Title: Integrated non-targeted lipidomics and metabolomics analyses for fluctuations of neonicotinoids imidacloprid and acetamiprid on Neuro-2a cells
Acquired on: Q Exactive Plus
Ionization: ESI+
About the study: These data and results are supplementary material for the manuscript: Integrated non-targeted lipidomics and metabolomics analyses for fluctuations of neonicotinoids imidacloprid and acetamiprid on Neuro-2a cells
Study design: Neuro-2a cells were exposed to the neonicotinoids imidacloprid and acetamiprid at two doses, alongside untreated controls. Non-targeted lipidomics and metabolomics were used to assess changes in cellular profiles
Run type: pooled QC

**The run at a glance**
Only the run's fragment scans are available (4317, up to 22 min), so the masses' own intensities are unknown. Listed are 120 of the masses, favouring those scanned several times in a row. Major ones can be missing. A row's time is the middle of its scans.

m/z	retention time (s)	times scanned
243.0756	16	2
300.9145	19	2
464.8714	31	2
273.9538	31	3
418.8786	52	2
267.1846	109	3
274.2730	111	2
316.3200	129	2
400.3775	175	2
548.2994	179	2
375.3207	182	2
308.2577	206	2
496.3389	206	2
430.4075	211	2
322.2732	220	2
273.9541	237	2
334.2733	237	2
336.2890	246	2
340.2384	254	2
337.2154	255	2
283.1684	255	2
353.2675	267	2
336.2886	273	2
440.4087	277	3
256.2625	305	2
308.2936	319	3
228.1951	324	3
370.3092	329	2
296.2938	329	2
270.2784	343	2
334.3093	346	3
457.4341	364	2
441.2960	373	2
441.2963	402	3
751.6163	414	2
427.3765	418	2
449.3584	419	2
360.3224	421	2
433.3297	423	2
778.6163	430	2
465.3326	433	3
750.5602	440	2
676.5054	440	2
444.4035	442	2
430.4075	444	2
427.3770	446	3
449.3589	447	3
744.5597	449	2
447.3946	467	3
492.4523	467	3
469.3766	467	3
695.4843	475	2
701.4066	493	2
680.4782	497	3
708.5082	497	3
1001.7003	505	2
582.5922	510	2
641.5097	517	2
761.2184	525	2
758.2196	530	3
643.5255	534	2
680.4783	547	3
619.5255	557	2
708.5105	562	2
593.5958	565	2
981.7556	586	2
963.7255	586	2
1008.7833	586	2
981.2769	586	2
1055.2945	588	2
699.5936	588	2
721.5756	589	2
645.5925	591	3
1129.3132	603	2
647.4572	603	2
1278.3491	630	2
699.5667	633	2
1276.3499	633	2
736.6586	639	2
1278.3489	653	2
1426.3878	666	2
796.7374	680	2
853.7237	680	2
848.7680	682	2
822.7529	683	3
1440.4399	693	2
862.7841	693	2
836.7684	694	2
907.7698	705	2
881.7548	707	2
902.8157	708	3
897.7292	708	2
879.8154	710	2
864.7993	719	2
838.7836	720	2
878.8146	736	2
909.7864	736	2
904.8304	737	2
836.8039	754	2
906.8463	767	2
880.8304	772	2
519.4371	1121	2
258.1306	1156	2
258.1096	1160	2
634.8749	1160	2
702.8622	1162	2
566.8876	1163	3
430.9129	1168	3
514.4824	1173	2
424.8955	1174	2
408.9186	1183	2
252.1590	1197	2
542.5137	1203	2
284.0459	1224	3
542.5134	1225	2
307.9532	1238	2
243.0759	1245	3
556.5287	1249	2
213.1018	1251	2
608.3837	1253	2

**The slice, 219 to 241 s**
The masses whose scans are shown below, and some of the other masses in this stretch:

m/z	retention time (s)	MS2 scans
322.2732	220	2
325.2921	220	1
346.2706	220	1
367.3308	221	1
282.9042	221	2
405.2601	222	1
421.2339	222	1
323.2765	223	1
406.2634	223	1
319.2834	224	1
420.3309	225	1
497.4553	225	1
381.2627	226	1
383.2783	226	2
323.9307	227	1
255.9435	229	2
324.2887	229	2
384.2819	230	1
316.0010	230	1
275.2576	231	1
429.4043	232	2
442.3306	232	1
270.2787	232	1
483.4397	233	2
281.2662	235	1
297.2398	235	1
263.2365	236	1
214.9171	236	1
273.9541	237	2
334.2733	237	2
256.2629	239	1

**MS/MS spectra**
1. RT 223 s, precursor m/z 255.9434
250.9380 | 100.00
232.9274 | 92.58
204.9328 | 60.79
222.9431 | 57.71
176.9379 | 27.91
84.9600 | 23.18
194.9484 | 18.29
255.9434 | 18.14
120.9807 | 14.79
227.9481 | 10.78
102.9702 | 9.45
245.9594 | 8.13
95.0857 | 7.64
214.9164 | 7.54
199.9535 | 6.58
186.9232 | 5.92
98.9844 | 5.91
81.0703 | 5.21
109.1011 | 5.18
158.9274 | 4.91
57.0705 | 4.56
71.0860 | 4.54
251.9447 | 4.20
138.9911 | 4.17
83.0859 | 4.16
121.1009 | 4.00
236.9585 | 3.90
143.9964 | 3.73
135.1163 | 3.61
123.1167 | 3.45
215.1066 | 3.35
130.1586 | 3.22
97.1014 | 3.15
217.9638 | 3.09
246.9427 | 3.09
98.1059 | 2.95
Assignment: Likely inorganic or metal-containing ion. (p = 0.80)

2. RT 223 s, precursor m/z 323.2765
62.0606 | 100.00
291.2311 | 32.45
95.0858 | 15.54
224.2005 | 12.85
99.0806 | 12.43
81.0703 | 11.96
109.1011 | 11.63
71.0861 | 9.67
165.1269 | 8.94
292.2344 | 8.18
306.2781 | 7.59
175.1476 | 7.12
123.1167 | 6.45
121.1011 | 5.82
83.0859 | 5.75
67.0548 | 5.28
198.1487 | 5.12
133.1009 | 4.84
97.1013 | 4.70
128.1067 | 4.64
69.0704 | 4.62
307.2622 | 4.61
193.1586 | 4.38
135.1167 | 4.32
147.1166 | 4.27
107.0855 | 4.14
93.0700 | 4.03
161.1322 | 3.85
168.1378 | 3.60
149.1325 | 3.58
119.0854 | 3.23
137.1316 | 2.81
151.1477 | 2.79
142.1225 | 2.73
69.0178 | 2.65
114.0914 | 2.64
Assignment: C20H36NO2+; most likely C20H35NO2 as [M+H]+. No structure assigned. What was isolated is the M+1 isotope of that ion. (p = 0.75)

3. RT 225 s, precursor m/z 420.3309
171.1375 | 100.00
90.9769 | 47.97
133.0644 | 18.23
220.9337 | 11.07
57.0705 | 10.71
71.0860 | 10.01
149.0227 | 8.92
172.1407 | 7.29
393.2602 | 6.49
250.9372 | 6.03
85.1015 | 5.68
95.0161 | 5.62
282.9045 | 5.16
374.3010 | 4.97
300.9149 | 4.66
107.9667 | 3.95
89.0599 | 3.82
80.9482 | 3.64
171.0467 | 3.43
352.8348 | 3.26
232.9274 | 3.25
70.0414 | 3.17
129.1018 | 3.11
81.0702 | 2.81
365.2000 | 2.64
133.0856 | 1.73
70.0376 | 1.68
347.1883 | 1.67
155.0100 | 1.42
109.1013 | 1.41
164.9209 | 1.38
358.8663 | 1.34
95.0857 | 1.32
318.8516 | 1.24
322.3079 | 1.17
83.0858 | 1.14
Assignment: Tentatively Triethylene glycol bis(2-ethylhexanoate), CCCCC(CC)C(=O)OCCOCCOCCOC(=O)C(CC)CCCC or a related isomer (C22H42O6, [M+NH4]+). (p = 0.70).
Peaks: 171.1375 = C10H19O2+ | 133.0644 = C9H9O+ | 85.1015 = C6H13+ | 71.0860 = C5H11+ | 57.0705 = C4H9+
Candidates for C22H42O6 [M+NH4]+, with the chance of each: Triethylene glycol bis(2-ethylhexanoate), CCCCC(CC)C(=O)OCCOCCOCCOC(=O)C(CC)CCCC, p=0.47 | CCCC(CCC)C(=O)OCCOCCOCCOC(=O)C(CCC)CCC (in silico), p=0.03 | other, p=0.50

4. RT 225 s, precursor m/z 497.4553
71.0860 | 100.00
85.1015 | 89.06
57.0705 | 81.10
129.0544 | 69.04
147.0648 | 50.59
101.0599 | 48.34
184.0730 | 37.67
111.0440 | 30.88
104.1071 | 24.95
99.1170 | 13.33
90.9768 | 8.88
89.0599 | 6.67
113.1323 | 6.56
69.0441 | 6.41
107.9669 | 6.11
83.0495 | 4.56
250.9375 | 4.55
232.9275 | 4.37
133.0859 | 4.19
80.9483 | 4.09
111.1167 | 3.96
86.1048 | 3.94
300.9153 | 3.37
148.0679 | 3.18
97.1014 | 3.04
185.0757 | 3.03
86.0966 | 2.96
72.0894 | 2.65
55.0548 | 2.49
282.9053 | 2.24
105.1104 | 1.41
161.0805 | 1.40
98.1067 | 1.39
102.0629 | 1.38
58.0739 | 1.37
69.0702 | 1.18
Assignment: Small ions: 129.0544 C6H9O3+, 113.1323 C8H17+, 111.0440 C6H7O2+, 104.1071 C5H14NO+, 101.0599 C5H9O2+, 99.1170 C7H15+, 89.0599 C4H9O2+, 85.1015 C6H13+, 71.0860 C5H11+. Commonly read as 104.1071 (choline), though other structures fit.

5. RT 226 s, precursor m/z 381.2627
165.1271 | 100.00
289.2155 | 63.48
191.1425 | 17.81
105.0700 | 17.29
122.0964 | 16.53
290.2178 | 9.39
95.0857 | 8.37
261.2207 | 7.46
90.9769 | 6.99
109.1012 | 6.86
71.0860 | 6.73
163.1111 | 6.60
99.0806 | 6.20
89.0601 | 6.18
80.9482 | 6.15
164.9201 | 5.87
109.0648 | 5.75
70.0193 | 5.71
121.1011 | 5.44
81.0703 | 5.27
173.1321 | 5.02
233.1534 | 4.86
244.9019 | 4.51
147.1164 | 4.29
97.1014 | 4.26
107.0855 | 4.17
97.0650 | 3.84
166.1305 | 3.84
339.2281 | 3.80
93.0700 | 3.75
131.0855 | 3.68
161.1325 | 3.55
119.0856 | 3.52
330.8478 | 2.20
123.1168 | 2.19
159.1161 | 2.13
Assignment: The ion is C22H37O5+. (p = 0.99).
Peaks: 289.2155 = C19H29O2+ loss of C3H8O3 | 261.2207 = C18H29O+ | 233.1534 = C15H21O2+ | 191.1425 = C13H19O+ | 173.1321 = C13H17+ | 165.1271 = C11H17O+ | 163.1111 = C11H15O+ | 147.1164 = C11H15+ | 109.1012 = C8H13+ | 109.0648 = C7H9O+ | 107.0855 = C8H11+ | 105.0700 = C8H9+ | 99.0806 = C6H11O+ | 97.1014 = C7H13+ | 95.0857 = C7H11+ | 81.0703 = C6H9+ | 71.0860 = C5H11+

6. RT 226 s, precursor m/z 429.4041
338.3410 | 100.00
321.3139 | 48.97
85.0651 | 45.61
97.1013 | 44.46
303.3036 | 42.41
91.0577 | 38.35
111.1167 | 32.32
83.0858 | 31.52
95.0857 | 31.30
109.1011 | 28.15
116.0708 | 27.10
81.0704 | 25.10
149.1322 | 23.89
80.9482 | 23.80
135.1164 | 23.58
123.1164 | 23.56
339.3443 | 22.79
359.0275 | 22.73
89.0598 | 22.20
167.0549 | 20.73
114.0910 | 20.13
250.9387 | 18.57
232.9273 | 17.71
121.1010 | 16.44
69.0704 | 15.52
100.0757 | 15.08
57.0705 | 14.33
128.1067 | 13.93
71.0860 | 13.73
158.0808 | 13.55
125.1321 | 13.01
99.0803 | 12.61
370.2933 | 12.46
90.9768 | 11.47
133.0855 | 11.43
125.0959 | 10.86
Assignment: Best ion formula, uncertain: C25H53N2O3+. (p = 0.78).
Peaks: 338.3410 = C22H44NO+ loss of C3H9NO2 | 321.3139 = C22H41O+ | 303.3036 = C22H39+ | 158.0808 = C7H12NO3+ | 149.1322 = C11H17+ | 135.1164 = C10H15+ | 128.1067 = C7H14NO+ | 125.1321 = C9H17+ | 125.0959 = C8H13O+ | 116.0708 = C5H10NO2+ | 114.0910 = C6H12NO+ | 111.1167 = C8H15+ | 109.1011 = C8H13+ | 100.0757 = C5H10NO+ | 99.0803 = C6H11O+ | 97.1013 = C7H13+ | 95.0857 = C7H11+ | 85.0651 = C5H9O+ | 83.0858 = C6H11+ | 81.0704 = C6H9+ | 71.0860 = C5H11+ | 69.0704 = C5H9+ | 57.0705 = C4H9+

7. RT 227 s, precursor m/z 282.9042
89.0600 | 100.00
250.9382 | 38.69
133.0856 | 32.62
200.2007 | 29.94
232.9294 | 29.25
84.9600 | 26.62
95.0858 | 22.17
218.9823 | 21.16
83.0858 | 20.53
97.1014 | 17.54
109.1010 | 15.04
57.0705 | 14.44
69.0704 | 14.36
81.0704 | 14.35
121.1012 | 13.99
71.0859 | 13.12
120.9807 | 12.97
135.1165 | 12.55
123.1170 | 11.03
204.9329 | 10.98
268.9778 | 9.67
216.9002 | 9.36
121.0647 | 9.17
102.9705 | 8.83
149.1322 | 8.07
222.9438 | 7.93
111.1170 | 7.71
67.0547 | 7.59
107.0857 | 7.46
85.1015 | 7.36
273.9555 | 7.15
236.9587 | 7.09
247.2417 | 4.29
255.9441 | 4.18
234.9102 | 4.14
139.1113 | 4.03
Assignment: Small ions: 81.0704 C6H9+, 71.0859 C5H11+, 69.0704 C5H9+, 67.0547 C5H7+.

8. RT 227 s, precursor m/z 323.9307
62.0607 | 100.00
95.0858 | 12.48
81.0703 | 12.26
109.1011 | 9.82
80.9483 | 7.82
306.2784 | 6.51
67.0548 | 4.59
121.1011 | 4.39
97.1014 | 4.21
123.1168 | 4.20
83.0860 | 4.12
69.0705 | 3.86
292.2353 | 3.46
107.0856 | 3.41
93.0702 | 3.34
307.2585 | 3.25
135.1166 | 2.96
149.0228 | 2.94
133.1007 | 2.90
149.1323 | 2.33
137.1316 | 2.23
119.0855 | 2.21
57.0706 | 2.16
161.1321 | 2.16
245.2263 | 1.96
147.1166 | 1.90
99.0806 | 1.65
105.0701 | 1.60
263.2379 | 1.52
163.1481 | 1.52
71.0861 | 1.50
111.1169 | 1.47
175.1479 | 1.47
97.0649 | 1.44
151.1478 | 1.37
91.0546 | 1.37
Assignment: Small ions: 109.1011 C8H13+, 95.0858 C7H11+, 81.0703 C6H9+.

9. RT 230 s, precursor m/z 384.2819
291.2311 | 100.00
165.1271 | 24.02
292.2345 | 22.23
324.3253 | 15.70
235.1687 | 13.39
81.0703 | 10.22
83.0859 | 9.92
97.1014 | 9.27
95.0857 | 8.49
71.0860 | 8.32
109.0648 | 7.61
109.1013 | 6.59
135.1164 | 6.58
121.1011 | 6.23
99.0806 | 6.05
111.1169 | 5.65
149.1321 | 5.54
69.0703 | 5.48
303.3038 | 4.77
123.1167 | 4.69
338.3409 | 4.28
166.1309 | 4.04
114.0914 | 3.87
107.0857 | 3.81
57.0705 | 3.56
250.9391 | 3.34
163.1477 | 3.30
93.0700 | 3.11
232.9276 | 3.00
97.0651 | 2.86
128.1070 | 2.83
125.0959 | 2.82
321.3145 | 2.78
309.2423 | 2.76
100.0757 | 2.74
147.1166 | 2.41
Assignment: C22H39O5+; most likely C22H38O5 as [M+H]+. No structure assigned. What was isolated is the M+1 isotope of that ion. (p = 0.76)

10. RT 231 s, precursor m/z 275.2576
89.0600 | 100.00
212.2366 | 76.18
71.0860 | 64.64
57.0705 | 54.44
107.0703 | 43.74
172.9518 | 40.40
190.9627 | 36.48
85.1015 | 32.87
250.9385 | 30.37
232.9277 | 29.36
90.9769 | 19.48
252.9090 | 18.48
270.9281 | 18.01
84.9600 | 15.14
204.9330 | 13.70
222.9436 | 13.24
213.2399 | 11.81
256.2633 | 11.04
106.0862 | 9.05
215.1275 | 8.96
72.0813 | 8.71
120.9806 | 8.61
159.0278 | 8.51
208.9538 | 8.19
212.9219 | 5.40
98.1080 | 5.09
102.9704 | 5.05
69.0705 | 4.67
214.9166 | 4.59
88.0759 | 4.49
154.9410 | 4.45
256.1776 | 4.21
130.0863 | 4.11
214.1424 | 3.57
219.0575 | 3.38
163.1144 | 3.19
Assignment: Tentatively 2-(2-dodecoxyethoxy)ethanol, CCCCCCCCCCCCOCCOCCO or a related isomer (C16H34O3, [M+H]+).

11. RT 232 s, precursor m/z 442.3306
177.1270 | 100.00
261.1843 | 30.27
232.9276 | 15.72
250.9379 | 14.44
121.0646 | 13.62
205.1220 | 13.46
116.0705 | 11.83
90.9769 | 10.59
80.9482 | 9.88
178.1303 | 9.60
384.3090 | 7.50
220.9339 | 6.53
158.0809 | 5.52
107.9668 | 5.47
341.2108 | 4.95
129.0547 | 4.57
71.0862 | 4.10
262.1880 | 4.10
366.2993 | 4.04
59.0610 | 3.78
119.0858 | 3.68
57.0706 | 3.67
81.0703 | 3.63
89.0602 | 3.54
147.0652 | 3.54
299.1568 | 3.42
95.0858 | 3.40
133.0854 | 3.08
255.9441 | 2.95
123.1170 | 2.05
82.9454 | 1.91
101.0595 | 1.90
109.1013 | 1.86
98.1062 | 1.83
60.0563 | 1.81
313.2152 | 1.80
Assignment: C28H44NO3+; most likely C28H40O3 as [M+NH4]+. No structure assigned. (p = 0.93).
Peaks: 366.2993 = C22H40NO3+ loss of C6H4 | 341.2108 = C22H29O3+ | 261.1843 = C17H25O2+ | 205.1220 = C13H17O2+ | 177.1270 = C12H17O+ | 158.0809 = C7H12NO3+ | 129.0547 = C6H9O3+ | 121.0646 = C8H9O+ | 71.0862 = C5H11+

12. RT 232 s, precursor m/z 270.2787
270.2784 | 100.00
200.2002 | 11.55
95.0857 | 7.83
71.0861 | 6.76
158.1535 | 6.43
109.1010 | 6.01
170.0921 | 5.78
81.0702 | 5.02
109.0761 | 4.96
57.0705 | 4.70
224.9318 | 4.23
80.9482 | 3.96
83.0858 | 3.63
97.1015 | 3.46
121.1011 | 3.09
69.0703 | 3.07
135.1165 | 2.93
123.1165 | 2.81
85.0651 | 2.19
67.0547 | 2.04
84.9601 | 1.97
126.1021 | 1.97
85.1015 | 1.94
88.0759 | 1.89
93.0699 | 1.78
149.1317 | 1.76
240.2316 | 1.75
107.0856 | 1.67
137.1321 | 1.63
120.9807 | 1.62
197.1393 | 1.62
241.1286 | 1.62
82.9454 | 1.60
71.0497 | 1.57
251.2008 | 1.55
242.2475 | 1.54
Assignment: Best ion formula, uncertain: C17H36NO+. (p = 0.62).
Peaks: 270.2784 = C17H36NO+ precursor | 242.2475 = C15H32NO+ loss of C2H4 | 240.2316 = C15H30NO+ loss of C2H6 | 200.2002 = C12H26NO+ loss of C5H10 | 158.1535 = C9H20NO+ | 137.1321 = C10H17+ | 135.1165 = C10H15+ | 109.1010 = C8H13+ | 107.0856 = C8H11+ | 97.1015 = C7H13+ | 95.0857 = C7H11+ | 93.0699 = C7H9+ | 88.0759 = C4H10NO+ | 85.1015 = C6H13+ | 85.0651 = C5H9O+ | 83.0858 = C6H11+ | 81.0702 = C6H9+ | 71.0861 = C5H11+ | 71.0497 = C4H7O+ | 69.0703 = C5H9+ | 67.0547 = C5H7+ | 57.0705 = C4H9+

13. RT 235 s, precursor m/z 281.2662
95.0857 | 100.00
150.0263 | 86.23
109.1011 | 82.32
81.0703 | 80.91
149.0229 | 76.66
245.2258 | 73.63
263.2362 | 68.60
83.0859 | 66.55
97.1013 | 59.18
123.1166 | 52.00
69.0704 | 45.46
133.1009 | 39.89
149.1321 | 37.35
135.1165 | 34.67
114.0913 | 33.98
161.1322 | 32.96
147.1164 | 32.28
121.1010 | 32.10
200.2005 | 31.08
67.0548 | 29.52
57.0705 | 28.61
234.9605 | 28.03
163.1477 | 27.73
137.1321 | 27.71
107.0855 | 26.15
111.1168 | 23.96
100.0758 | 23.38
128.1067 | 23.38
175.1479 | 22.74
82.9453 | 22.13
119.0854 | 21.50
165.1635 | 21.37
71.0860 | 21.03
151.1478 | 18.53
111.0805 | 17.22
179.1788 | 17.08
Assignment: Small ions: 81.0703 C6H9+, 71.0860 C5H11+, 69.0704 C5H9+, 67.0548 C5H7+.

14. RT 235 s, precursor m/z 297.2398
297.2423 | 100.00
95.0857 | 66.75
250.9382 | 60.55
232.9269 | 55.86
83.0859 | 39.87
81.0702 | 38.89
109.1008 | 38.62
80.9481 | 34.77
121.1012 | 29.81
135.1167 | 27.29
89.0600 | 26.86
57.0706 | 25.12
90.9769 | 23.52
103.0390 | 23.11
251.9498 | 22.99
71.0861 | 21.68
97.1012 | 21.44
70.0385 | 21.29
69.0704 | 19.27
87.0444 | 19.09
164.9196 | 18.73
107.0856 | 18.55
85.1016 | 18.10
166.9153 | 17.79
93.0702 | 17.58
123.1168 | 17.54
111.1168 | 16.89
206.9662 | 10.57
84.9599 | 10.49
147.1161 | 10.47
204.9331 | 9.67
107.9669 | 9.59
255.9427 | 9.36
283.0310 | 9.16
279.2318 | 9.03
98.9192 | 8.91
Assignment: Elutes with scan 10, and the two masses fit one molecule, C16H34O3, as [M+H]+ there and [M+Na]+ here. From this scan alone: Small ions: 97.1012 C7H13+, 95.0857 C7H11+, 93.0702 C7H9+, 89.0600 C4H9O2+, 87.0444 C4H7O2+, 85.1016 C6H13+, 83.0859 C6H11+, 81.0702 C6H9+, 71.0861 C5H11+, 69.0704 C5H9+. Commonly read as 89.0600 (polyethylene glycol unit), though other structures fit.

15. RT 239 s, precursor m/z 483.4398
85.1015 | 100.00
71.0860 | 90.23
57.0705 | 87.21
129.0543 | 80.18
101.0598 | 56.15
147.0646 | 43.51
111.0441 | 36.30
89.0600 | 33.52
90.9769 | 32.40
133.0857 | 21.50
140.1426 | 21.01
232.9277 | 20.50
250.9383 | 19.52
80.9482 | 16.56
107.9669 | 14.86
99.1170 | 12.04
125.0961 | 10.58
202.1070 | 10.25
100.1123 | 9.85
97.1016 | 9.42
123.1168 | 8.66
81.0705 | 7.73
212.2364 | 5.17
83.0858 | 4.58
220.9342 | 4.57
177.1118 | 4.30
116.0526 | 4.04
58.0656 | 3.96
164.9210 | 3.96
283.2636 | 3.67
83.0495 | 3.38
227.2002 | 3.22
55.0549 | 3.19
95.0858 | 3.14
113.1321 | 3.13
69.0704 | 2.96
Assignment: C30H59O4+; most likely C30H58O4 as [M+H]+. No structure assigned. (p = 0.79).
Peaks: 147.0646 = C6H11O4+ | 129.0543 = C6H9O3+ | 125.0961 = C8H13O+ | 111.0441 = C6H7O2+ | 101.0598 = C5H9O2+ | 99.1170 = C7H15+ | 97.1016 = C7H13+ | 85.1015 = C6H13+ | 83.0858 = C6H11+ | 81.0705 = C6H9+ | 71.0860 = C5H11+ | 57.0705 = C4H9+
Candidates for C30H58O4 [M+H]+, with the chance of each: bis(10-methylundecyl) hexanedioate, CC(C)CCCCCCCCCOC(=O)CCCCC(=O)OCCCCCCCCCC(C)C, p=0.18 | didodecyl hexanedioate, CCCCCCCCCCCCOC(=O)CCCCC(=O)OCCCCCCCCCCCC, p=0.11 | other, p=0.71

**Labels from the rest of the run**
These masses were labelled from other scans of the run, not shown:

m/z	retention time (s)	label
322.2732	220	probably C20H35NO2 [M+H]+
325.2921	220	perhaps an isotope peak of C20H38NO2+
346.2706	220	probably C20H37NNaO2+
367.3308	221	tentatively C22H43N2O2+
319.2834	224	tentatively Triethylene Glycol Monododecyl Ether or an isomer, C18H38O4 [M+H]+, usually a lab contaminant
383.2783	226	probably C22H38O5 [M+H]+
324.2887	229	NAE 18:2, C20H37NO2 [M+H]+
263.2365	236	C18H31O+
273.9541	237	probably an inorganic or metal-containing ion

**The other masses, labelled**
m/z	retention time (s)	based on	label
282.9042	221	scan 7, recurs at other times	unknown (perhaps background, or a peak's tail)
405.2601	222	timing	probably [M+Na]+ of the molecule that gives 383.2783 (C22H38O5)
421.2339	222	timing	probably [M+K]+ of the molecule that gives 383.2783 (C22H38O5)
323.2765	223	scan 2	perhaps an isotope peak of C20H36NO2+
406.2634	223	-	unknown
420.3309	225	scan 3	tentatively Triethylene glycol bis(2-ethylhexanoate) or an isomer, C22H42O6 [M+NH4]+, usually a lab contaminant
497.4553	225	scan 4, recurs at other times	unknown (perhaps background, or a peak's tail)
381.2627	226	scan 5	C22H37O5+
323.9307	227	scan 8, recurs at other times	unknown (perhaps background, or a peak's tail)
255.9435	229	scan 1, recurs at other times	probably an inorganic or metal-containing ion (perhaps background, or a peak's tail)
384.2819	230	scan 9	perhaps an isotope peak of C22H39O5+
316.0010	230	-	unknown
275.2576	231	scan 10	tentatively 2-(2-dodecoxyethoxy)ethanol or an isomer, C16H34O3 [M+H]+, usually a lab contaminant
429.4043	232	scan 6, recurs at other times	tentatively C25H53N2O3+ (perhaps background, or a peak's tail)
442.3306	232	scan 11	probably C28H40O3 [M+NH4]+
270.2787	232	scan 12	tentatively C17H36NO+
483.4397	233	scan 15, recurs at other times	probably C30H58O4 [M+H]+ (perhaps background, or a peak's tail)
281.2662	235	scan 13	unknown
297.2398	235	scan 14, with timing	probably [M+Na]+ of the molecule that gives 275.2576 (tentatively 2-(2-dodecoxyethoxy)ethanol or an isomer), usually a lab contaminant
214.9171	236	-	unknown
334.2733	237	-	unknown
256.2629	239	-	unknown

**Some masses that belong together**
- At 226 s, 3 masses probably come from one molecule, C22H38O5: 383.2783 [M+H]+, 405.2601 [M+Na]+ and 421.2339 [M+K]+.
- At 231 s, 2 masses probably come from one molecule, tentatively 2-(2-dodecoxyethoxy)ethanol or an isomer (C16H34O3), usually a lab contaminant: 275.2576 [M+H]+ and 297.2398 [M+Na]+.